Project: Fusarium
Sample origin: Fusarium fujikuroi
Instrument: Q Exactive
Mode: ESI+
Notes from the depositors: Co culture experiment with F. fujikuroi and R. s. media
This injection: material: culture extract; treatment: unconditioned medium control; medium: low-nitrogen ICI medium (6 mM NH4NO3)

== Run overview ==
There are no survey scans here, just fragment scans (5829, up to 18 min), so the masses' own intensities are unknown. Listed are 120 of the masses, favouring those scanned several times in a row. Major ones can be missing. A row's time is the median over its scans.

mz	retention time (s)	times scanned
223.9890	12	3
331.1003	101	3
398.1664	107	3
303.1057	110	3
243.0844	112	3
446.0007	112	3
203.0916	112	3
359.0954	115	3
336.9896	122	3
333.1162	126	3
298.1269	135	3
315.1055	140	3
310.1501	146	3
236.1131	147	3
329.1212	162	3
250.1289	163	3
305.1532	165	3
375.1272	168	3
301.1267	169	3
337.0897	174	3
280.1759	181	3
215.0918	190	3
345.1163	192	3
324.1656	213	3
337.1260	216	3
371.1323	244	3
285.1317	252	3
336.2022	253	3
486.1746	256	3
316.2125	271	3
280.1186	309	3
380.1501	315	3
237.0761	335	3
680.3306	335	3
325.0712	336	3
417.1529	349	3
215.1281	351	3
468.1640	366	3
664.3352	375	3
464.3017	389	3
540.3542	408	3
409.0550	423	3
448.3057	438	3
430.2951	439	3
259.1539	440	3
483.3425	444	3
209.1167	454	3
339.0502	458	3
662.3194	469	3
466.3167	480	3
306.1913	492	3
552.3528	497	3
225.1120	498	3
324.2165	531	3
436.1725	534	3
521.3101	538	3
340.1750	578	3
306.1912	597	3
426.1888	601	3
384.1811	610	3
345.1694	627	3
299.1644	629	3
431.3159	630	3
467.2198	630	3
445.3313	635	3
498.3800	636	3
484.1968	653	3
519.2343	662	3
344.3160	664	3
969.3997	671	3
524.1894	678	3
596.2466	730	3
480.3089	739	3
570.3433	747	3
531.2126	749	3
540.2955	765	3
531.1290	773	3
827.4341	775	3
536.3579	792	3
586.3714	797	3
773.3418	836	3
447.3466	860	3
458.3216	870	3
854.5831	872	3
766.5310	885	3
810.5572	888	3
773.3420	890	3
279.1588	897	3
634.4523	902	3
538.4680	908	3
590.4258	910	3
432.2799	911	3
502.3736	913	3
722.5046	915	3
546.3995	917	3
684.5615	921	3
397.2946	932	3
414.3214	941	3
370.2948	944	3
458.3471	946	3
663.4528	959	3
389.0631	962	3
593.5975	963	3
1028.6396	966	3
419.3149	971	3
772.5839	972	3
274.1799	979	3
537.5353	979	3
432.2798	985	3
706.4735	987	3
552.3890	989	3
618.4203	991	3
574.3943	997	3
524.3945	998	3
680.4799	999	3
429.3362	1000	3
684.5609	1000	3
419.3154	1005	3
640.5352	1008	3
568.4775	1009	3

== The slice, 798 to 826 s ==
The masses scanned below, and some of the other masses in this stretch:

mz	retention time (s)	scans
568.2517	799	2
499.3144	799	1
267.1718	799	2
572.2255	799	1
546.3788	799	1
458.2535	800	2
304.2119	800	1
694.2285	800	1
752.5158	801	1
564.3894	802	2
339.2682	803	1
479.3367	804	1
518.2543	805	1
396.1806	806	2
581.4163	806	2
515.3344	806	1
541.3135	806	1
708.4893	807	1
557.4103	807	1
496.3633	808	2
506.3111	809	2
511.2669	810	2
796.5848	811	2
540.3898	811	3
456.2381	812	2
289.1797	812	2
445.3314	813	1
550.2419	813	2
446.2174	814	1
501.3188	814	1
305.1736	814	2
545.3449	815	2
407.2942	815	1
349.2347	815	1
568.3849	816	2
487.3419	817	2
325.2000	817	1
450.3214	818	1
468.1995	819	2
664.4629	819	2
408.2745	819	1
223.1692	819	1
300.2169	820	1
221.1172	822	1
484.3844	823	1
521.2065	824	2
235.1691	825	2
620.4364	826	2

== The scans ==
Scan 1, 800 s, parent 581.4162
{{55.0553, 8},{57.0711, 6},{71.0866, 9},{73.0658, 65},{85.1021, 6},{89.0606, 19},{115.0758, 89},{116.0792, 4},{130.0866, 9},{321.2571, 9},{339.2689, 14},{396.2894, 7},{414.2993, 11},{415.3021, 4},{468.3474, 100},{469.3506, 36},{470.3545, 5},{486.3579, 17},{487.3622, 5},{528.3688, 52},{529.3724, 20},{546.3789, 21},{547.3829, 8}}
Likely formula C32H53NO7 ([M+NH4]+, ion C32H57N2O7+).
Peak assignments: m/z 55.0553 C4H7+; m/z 71.0866 C5H11+; m/z 73.0658 C4H9O+; m/z 85.1021 C6H13+; m/z 115.0758 C6H11O2+; m/z 130.0866 C6H12NO2+; m/z 468.3474 C30H46NO3+; m/z 486.3579 C30H48NO4+; m/z 528.3688 C32H50NO5+ (loss of 2 H2O + NH3); m/z 546.3789 C32H52NO6+ (loss of H2O + NH3)

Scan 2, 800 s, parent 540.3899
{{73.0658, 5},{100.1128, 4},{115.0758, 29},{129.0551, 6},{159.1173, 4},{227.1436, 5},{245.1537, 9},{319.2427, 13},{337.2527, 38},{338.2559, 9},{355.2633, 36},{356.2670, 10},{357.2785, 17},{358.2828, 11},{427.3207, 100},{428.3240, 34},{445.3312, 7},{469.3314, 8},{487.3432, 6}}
Likely formula C30H50O7 ([M+NH4]+, ion C30H54NO7+).

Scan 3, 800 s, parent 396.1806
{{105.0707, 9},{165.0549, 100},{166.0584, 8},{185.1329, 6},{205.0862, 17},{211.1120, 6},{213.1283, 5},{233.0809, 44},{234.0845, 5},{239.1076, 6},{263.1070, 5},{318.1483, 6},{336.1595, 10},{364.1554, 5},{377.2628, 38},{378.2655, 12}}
Tentative composition C23H26NO5+.
Peak assignments: m/z 105.0707 C8H9+; m/z 165.0549 C9H9O3+; m/z 185.1329 C14H17+; m/z 205.0862 C12H13O3+ (loss of C11H13NO2); m/z 211.1120 C15H15O+ (loss of C8H11NO4); m/z 213.1283 C15H17O+ (loss of C8H9NO4); m/z 233.0809 C13H13O4+ (loss of C10H13NO); m/z 239.1076 C16H15O2+ (loss of C7H11NO3); m/z 263.1070 C18H15O2+ (loss of C5H11NO3); m/z 318.1483 C21H20NO2+ (loss of C2H6O3); m/z 336.1595 C21H22NO3+ (loss of C2H4O2); m/z 364.1554 C22H22NO4+ (loss of CH4O)

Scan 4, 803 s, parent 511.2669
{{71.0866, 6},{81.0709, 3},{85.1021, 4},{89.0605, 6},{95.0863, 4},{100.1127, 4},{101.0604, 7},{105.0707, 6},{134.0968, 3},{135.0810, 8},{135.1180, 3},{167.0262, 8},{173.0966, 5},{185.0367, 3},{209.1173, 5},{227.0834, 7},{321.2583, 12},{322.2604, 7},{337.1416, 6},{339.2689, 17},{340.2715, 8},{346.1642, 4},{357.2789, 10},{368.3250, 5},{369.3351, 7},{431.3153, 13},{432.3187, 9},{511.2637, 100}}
Small ions: 135.1180 C10H15+, 135.0810 C9H11O+, 134.0968 C9H12N+, 105.0707 C8H9+, 101.0604 C5H9O2+, 100.1127 C6H14N+, 95.0863 C7H11+, 89.0605 C4H9O2+, 85.1021 C6H13+, 81.0709 C6H9+. No confident formula. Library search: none.

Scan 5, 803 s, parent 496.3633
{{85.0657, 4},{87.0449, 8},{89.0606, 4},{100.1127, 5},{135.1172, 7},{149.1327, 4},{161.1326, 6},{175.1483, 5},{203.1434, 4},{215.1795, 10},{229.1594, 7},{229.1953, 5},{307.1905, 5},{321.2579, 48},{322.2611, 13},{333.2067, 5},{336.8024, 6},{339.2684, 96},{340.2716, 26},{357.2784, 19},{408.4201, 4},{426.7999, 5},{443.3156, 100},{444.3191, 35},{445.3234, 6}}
[M+NH4]+ of C28H46O6; a weak lead is CCOC(=O)COC(=O)CCC(C)C1CCC2C3CCC4CC(O)CCC4(C)C3CC(O)C12C or something close to it.

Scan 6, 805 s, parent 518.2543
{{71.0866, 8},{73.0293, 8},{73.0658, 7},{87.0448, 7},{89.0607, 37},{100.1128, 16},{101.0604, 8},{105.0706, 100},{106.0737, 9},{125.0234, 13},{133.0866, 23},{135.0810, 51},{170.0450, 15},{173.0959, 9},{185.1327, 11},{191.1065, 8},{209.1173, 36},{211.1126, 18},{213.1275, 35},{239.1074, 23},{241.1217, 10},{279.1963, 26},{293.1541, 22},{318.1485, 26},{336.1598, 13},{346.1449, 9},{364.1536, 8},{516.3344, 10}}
Small ions: 135.0810 C9H11O+, 133.0866 C6H13O3+, 105.0706 C8H9+, 101.0604 C5H9O2+, 100.1128 C6H14N+, 89.0607 C4H9O2+, 87.0448 C4H7O2+, 73.0658 C4H9O+, 73.0293 C3H5O2+. No confident formula. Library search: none.

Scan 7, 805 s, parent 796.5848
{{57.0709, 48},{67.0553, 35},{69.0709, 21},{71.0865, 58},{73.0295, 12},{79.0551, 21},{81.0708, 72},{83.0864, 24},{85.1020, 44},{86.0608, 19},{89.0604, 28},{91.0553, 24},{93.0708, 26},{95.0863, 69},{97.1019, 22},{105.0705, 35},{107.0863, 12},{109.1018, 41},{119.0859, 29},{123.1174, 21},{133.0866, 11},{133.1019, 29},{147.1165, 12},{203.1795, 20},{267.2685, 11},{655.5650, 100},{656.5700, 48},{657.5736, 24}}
Level 3: PE 40:4 | C45H82NO8P | [M+H]+. Sum composition; the individual chains are not resolved.
Peak assignments: m/z 57.0709 C4H9+; m/z 67.0553 C5H7+; m/z 69.0709 C5H9+; m/z 71.0865 C5H11+; m/z 73.0295 C3H5O2+; m/z 79.0551 C6H7+; m/z 81.0708 C6H9+; m/z 83.0864 C6H11+; m/z 85.1020 C6H13+; m/z 86.0608 C4H8NO+; m/z 91.0553 C7H7+; m/z 93.0708 C7H9+; m/z 95.0863 C7H11+; m/z 97.1019 C7H13+; m/z 105.0705 C8H9+; m/z 107.0863 C8H11+; m/z 109.1018 C8H13+; m/z 119.0859 C9H11+; m/z 123.1174 C9H15+; m/z 133.1019 C10H13+; m/z 147.1165 C11H15+; m/z 203.1795 C15H23+; m/z 267.2685 C18H35O+; m/z 655.5650 C43H75O4+ (loss of C2H8NO4P)

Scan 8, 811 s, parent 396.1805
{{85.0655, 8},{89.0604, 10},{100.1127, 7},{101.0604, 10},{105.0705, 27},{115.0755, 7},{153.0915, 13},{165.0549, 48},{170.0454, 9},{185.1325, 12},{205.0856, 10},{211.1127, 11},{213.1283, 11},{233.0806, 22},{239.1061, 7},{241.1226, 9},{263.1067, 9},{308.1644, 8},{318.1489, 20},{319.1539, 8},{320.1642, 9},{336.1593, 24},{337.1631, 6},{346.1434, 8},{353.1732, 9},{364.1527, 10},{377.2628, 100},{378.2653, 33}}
Tentative composition C23H26NO5+.
Peak assignments: m/z 85.0655 C5H9O+; m/z 100.1127 C6H14N+; m/z 101.0604 C5H9O2+; m/z 105.0705 C8H9+; m/z 115.0755 C6H11O2+; m/z 153.0915 C9H13O2+; m/z 165.0549 C9H9O3+; m/z 170.0454 C7H8NO4+; m/z 185.1325 C14H17+; m/z 205.0856 C12H13O3+ (loss of C11H13NO2); m/z 211.1127 C15H15O+ (loss of C8H11NO4); m/z 213.1283 C15H17O+ (loss of C8H9NO4); m/z 233.0806 C13H13O4+ (loss of C10H13NO); m/z 241.1226 C16H17O2+ (loss of C7H9NO3); m/z 263.1067 C18H15O2+ (loss of C5H11NO3); m/z 308.1644 C20H22NO2+ (loss of C3H4O3); m/z 318.1489 C21H20NO2+ (loss of C2H6O3); m/z 320.1642 C21H22NO2+ (loss of C2H4O3); m/z 336.1593 C21H22NO3+ (loss of C2H4O2); m/z 346.1434 C22H20NO3+

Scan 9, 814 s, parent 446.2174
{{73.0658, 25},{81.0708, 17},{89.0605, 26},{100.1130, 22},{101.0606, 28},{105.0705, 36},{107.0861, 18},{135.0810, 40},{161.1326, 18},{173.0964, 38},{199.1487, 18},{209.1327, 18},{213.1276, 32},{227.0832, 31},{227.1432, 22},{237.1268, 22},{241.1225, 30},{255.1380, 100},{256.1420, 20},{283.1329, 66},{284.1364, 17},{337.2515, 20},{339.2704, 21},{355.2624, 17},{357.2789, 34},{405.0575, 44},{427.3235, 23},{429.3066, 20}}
Tentative composition C24H32NO7+. A better scan would help confirm this.
Peak assignments: m/z 73.0658 C4H9O+; m/z 81.0708 C6H9+; m/z 100.1130 C6H14N+; m/z 101.0606 C5H9O2+; m/z 105.0705 C8H9+; m/z 107.0861 C8H11+; m/z 135.0810 C9H11O+; m/z 161.1326 C12H17+; m/z 173.0964 C12H13O+; m/z 199.1487 C15H19+; m/z 209.1327 C16H17+; m/z 213.1276 C15H17O+; m/z 227.1432 C16H19O+; m/z 241.1225 C16H17O2+; m/z 255.1380 C17H19O2+ (loss of C7H13NO5); m/z 283.1329 C18H19O3+ (loss of C6H13NO4)

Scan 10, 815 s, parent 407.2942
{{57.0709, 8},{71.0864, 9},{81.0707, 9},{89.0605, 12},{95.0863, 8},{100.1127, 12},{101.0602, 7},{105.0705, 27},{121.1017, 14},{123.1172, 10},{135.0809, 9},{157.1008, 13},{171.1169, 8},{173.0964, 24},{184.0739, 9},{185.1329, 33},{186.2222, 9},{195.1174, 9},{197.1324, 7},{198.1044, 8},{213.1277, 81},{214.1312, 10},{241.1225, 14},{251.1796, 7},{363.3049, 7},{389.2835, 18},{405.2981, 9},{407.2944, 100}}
Tentative composition C28H39O2+.
Peak assignments: m/z 57.0709 C4H9+; m/z 71.0864 C5H11+; m/z 81.0707 C6H9+; m/z 95.0863 C7H11+; m/z 101.0602 C5H9O2+; m/z 105.0705 C8H9+; m/z 121.1017 C9H13+; m/z 123.1172 C9H15+; m/z 135.0809 C9H11O+; m/z 157.1008 C12H13+; m/z 171.1169 C13H15+; m/z 173.0964 C12H13O+; m/z 185.1329 C14H17+; m/z 195.1174 C15H15+; m/z 197.1324 C15H17+; m/z 213.1277 C15H17O+ (loss of C13H22O); m/z 241.1225 C16H17O2+ (loss of C12H22); m/z 251.1796 C19H23+ (loss of C9H16O2); m/z 363.3049 C27H39+ (loss of CO2); m/z 389.2835 C28H37O+ (loss of H2O); m/z 407.2944 C28H39O2+ precursor

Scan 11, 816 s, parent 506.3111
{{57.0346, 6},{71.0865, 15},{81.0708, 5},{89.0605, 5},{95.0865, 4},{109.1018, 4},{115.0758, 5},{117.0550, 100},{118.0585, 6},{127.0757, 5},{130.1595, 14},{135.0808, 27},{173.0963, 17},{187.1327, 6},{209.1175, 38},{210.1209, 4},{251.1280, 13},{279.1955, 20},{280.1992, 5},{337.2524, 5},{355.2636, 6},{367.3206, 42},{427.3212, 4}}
Likely formula C28H40O7 ([M+NH4]+, ion C28H44NO7+).
Peak assignments: m/z 57.0346 C3H5O+; m/z 71.0865 C5H11+; m/z 81.0708 C6H9+; m/z 95.0865 C7H11+; m/z 109.1018 C8H13+; m/z 115.0758 C6H11O2+; m/z 117.0550 C5H9O3+; m/z 127.0757 C7H11O2+; m/z 135.0808 C9H11O+; m/z 173.0963 C12H13O+; m/z 187.1327 C10H19O3+; m/z 209.1175 C12H17O3+; m/z 251.1280 C14H19O4+; m/z 279.1955 C17H27O3+; m/z 337.2524 C24H33O+ (loss of C4H11NO6); m/z 355.2636 C24H35O2+ (loss of C4H9NO5)

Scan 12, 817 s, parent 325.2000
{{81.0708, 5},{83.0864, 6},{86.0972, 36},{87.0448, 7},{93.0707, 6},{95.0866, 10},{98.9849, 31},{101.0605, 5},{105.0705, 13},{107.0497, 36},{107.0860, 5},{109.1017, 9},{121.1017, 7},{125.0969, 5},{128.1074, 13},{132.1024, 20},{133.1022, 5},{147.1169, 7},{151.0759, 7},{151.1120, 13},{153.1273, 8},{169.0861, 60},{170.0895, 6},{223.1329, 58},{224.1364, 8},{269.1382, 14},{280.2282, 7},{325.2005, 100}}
Mass differences fit C4H8 to 269.1382. Small ions: 147.1169 C11H15+, 133.1022 C10H13+, 132.1024 C6H14NO2+, 128.1074 C7H14NO+, 125.0969 C8H13O+, 121.1017 C9H13+, 109.1017 C8H13+, 107.0860 C8H11+, 107.0497 C7H7O+, 105.0705 C8H9+, 101.0605 C5H9O2+, 95.0866 C7H11+, 93.0707 C7H9+, 87.0448 C4H7O2+, 86.0972 C5H12N+, 83.0864 C6H11+, 81.0708 C6H9+. No confident formula. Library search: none.

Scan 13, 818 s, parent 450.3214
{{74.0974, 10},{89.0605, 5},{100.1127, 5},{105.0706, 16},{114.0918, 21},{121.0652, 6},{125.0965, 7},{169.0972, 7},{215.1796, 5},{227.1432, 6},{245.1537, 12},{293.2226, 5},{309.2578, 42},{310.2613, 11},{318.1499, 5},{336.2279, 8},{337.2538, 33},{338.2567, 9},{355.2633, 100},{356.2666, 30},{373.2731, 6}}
Composition C26H44NO5+; not identified further.
Peak assignments: m/z 105.0706 C8H9+; m/z 121.0652 C8H9O+; m/z 125.0965 C8H13O+; m/z 215.1796 C16H23+; m/z 227.1432 C16H19O+; m/z 245.1537 C16H21O2+; m/z 309.2578 C23H33+; m/z 337.2538 C24H33O+; m/z 355.2633 C24H35O2+; m/z 373.2731 C24H37O3+ (loss of C2H7NO2)

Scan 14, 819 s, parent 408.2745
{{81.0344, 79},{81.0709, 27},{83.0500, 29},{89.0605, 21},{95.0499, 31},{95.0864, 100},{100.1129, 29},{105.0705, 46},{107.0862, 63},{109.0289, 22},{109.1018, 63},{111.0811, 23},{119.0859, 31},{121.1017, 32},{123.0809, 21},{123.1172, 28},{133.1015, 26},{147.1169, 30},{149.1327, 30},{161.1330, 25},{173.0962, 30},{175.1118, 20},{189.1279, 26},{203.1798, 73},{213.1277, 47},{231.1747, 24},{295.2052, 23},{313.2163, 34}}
Composition C23H38NO5+; not identified further.
Peak assignments: m/z 81.0344 C5H5O+; m/z 81.0709 C6H9+; m/z 83.0500 C5H7O+; m/z 95.0499 C6H7O+; m/z 95.0864 C7H11+; m/z 105.0705 C8H9+; m/z 107.0862 C8H11+; m/z 109.0289 C6H5O2+; m/z 109.1018 C8H13+; m/z 111.0811 C7H11O+; m/z 119.0859 C9H11+; m/z 121.1017 C9H13+; m/z 123.0809 C8H11O+; m/z 123.1172 C9H15+; m/z 133.1015 C10H13+; m/z 147.1169 C11H15+; m/z 149.1327 C11H17+; m/z 161.1330 C12H17+; m/z 173.0962 C12H13O+; m/z 175.1118 C12H15O+; m/z 189.1279 C13H17O+; m/z 203.1798 C15H23+; m/z 213.1277 C15H17O+; m/z 231.1747 C16H23O+ (loss of C7H15NO4); m/z 295.2052 C21H27O+; m/z 313.2163 C21H29O2+

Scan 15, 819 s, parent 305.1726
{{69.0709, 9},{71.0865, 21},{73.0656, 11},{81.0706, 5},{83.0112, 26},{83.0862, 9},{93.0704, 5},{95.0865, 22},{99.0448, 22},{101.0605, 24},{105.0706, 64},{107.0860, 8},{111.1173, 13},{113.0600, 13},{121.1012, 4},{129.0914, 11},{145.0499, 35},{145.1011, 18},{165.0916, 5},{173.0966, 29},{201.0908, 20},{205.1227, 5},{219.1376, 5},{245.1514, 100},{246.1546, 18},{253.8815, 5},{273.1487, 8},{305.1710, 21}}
Likely formula C16H26O4 ([M+Na]+, ion C16H26NaO4+). Another ion of the same compound would help confirm this.
Peak assignments: m/z 69.0709 C5H9+; m/z 71.0865 C5H11+; m/z 73.0656 C4H9O+; m/z 81.0706 C6H9+; m/z 83.0112 C2H4NaO2+; m/z 83.0862 C6H11+; m/z 93.0704 C7H9+; m/z 95.0865 C7H11+; m/z 99.0448 C5H7O2+; m/z 101.0605 C5H9O2+; m/z 105.0706 C8H9+; m/z 107.0860 C8H11+ (loss of C8H15NaO4); m/z 111.1173 C8H15+ (loss of C8H11NaO4); m/z 113.0600 C6H9O2+ (loss of C10H17NaO2); m/z 121.1012 C9H13+ (loss of C7H13NaO4); m/z 129.0914 C7H13O2+ (loss of C9H13NaO2); m/z 145.0499 C6H9O4+ (loss of C10H17Na); m/z 145.1011 C11H13+; m/z 165.0916 C10H13O2+ (loss of C6H13NaO2); m/z 205.1227 C13H17O2+; m/z 219.1376 C14H19O2+; m/z 245.1514 C14H22NaO2+ (loss of C2H4O2); m/z 305.1710 C16H26NaO4+ precursor

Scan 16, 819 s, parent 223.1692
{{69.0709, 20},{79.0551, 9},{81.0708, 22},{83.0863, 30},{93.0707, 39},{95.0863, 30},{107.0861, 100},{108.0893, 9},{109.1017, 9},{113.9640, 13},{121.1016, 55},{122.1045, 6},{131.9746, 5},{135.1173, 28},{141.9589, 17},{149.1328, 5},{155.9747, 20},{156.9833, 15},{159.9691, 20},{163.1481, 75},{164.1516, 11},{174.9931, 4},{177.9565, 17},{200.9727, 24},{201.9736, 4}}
Composition C14H23O2+; not identified further.
Ranked candidates for C14H22O2 [M+H]+: [1-ethenyl-2-(3-methylbut-2-enyl)cyclopentyl] acetate, C=CC1(OC(C)=O)CCCC1CC=C(C)C (10%); COC(=O)C1CCCC2C1=CCCC2(C)C (8%); COC(=O)C1CCC2C(=CCCC2(C)C)C1 (6%); other (76%)
Peak assignments: m/z 69.0709 C5H9+ (loss of C9H14O2); m/z 79.0551 C6H7+ (loss of C8H16O2); m/z 81.0708 C6H9+ (loss of C8H14O2); m/z 83.0863 C6H11+ (loss of C8H12O2); m/z 93.0707 C7H9+ (loss of C7H14O2); m/z 95.0863 C7H11+ (loss of C7H12O2); m/z 107.0861 C8H11+ (loss of C6H12O2); m/z 109.1017 C8H13+ (loss of C6H10O2); m/z 121.1016 C9H13+ (loss of C5H10O2); m/z 135.1173 C10H15+ (loss of C4H8O2); m/z 149.1328 C11H17+ (loss of C3H6O2); m/z 163.1481 C12H19+ (loss of C2H4O2)

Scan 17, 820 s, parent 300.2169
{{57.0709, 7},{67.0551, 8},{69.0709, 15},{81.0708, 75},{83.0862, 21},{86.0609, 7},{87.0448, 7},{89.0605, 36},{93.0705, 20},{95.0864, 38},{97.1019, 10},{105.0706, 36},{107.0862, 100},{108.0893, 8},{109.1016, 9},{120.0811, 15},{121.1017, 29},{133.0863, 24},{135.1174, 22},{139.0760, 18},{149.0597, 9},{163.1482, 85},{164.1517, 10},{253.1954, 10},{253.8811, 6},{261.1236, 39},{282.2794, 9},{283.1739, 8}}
Likely formula C16H26O4 ([M+NH4]+, ion C16H30NO4+).
Peak assignments: m/z 57.0709 C4H9+; m/z 67.0551 C5H7+; m/z 69.0709 C5H9+; m/z 81.0708 C6H9+; m/z 83.0862 C6H11+; m/z 87.0448 C4H7O2+; m/z 93.0705 C7H9+; m/z 95.0864 C7H11+; m/z 97.1019 C7H13+; m/z 105.0706 C8H9+; m/z 107.0862 C8H11+ (loss of C8H19NO4); m/z 109.1016 C8H13+ (loss of C8H17NO4); m/z 121.1017 C9H13+ (loss of C7H17NO4); m/z 135.1174 C10H15+ (loss of C6H15NO4); m/z 139.0760 C8H11O2+ (loss of C8H19NO2); m/z 149.0597 C9H9O2+; m/z 163.1482 C12H19+ (loss of C4H11NO4)

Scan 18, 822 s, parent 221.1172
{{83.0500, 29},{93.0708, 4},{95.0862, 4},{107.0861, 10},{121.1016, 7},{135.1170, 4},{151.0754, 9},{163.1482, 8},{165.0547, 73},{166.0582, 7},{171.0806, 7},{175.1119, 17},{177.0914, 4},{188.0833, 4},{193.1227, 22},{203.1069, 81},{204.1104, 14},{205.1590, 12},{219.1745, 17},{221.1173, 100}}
Likely formula C13H16O3 ([M+H]+, ion C13H17O3+).
Peak assignments: m/z 83.0500 C5H7O+ (loss of C8H10O2); m/z 93.0708 C7H9+ (loss of C6H8O3); m/z 95.0862 C7H11+ (loss of C6H6O3); m/z 107.0861 C8H11+ (loss of C5H6O3); m/z 121.1016 C9H13+ (loss of C4H4O3); m/z 135.1170 C10H15+ (loss of C3H2O3); m/z 151.0754 C9H11O2+ (loss of C4H6O); m/z 165.0547 C9H9O3+ (loss of C4H8); m/z 171.0806 C12H11O+; m/z 175.1119 C12H15O+ (loss of CH2O2); m/z 177.0914 C11H13O2+ (loss of C2H4O); m/z 193.1227 C12H17O2+ (loss of CO); m/z 203.1069 C13H15O2+ (loss of H2O); m/z 221.1173 C13H17O3+ precursor

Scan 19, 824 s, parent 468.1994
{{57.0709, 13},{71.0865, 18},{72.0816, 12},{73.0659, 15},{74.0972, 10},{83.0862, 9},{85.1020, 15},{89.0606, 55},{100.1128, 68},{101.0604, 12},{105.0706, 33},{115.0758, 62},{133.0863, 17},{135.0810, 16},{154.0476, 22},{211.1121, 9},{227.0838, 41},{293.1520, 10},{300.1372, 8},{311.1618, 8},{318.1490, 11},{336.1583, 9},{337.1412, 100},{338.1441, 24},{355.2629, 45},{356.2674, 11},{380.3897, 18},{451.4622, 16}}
Likely formula C24H31NO7 ([M+Na]+, ion C24H31NNaO7+). A better scan would help confirm this.
Peak assignments: m/z 57.0709 C4H9+; m/z 71.0865 C5H11+; m/z 72.0816 C4H10N+; m/z 73.0659 C4H9O+; m/z 74.0972 C4H12N+; m/z 83.0862 C6H11+; m/z 85.1020 C6H13+; m/z 100.1128 C6H14N+; m/z 101.0604 C5H9O2+; m/z 105.0706 C8H9+; m/z 115.0758 C6H11O2+; m/z 135.0810 C9H11O+; m/z 154.0476 C5H9NNaO3+; m/z 211.1121 C15H15O+; m/z 293.1520 C18H22NaO2+ (loss of C6H9NO5); m/z 300.1372 C19H19NNaO+ (loss of C5H12O6); m/z 311.1618 C18H24NaO3+ (loss of C6H7NO4); m/z 336.1583 C19H23NNaO3+ (loss of C5H8O4); m/z 337.1412 C19H22NaO4+ (loss of C5H9NO3)

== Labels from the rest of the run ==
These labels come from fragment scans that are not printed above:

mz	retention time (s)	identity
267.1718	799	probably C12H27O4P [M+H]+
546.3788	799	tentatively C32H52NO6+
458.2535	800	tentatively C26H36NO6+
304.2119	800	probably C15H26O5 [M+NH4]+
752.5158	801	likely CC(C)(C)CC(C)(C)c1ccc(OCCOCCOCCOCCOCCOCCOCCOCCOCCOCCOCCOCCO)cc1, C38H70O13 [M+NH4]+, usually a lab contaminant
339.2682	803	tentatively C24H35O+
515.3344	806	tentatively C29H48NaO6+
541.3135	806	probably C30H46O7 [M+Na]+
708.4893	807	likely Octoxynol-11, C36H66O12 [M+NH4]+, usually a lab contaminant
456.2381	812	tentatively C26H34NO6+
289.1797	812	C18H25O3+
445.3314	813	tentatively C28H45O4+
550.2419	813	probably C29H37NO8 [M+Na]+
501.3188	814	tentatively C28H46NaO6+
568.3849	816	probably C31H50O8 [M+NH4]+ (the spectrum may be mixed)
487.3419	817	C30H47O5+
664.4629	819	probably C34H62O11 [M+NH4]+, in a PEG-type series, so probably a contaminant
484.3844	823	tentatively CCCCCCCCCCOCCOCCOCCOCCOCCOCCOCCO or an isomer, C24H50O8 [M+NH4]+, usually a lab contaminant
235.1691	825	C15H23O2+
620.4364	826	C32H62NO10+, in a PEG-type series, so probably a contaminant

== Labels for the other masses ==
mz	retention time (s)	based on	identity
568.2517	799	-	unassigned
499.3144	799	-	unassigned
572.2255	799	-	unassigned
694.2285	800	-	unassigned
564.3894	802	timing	probably [M+H]+ of the molecule that gives 581.4163 (C32H53NO7)
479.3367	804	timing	probably [M+H]+ of the molecule that gives 496.3633 (C28H46O6)
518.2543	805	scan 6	unassigned
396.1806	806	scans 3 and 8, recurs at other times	tentatively C23H26NO5+ (perhaps background, or a peak's tail)
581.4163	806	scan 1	probably C32H53NO7 [M+NH4]+
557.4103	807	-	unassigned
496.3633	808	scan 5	tentatively CCOC(=O)COC(=O)CCC(C)C1CCC2C3CCC4CC(O)CCC4(C)C3CC(O)C12C or an isomer, C28H46O6 [M+NH4]+
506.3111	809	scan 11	probably C28H40O7 [M+NH4]+
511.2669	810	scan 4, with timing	probably [M+Na]+ of the molecule that gives 506.3111 (C28H40O7)
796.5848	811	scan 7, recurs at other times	PE 40:4, C45H82NO8P [M+H]+ (perhaps background, or a peak's tail)
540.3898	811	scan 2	probably C30H50O7 [M+NH4]+
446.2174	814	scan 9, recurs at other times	tentatively C24H32NO7+ (perhaps background, or a peak's tail)
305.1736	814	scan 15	probably C16H26O4 [M+Na]+
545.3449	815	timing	probably [M+Na]+ of the molecule that gives 540.3898 (C30H50O7)
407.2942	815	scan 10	tentatively C28H39O2+
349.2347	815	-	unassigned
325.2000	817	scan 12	unassigned
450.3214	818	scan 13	C26H44NO5+
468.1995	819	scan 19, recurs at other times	probably C24H31NO7 [M+Na]+ (perhaps background, or a peak's tail)
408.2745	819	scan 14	C23H38NO5+
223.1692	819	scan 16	C14H23O2+
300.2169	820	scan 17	probably C16H26O4 [M+NH4]+
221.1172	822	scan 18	probably C13H16O3 [M+H]+
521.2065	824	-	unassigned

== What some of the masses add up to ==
- At 806 s, 2 masses probably come from one molecule, C32H53NO7: 581.4163 [M+NH4]+ and 564.3894 [M+H]+.
- At 808 s, 2 masses probably come from one molecule, tentatively CCOC(=O)COC(=O)CCC(C)C1CCC2C3CCC4CC(O)CCC4(C)C3CC(O)C12C or an isomer (C28H46O6): 496.3633 [M+NH4]+ and 479.3367 [M+H]+.
- At 809 s, 2 masses probably come from one molecule, C28H40O7: 506.3111 [M+NH4]+ and 511.2669 [M+Na]+.
- At 811 s, 2 masses probably come from one molecule, C30H50O7: 540.3898 [M+NH4]+ and 545.3449 [M+Na]+.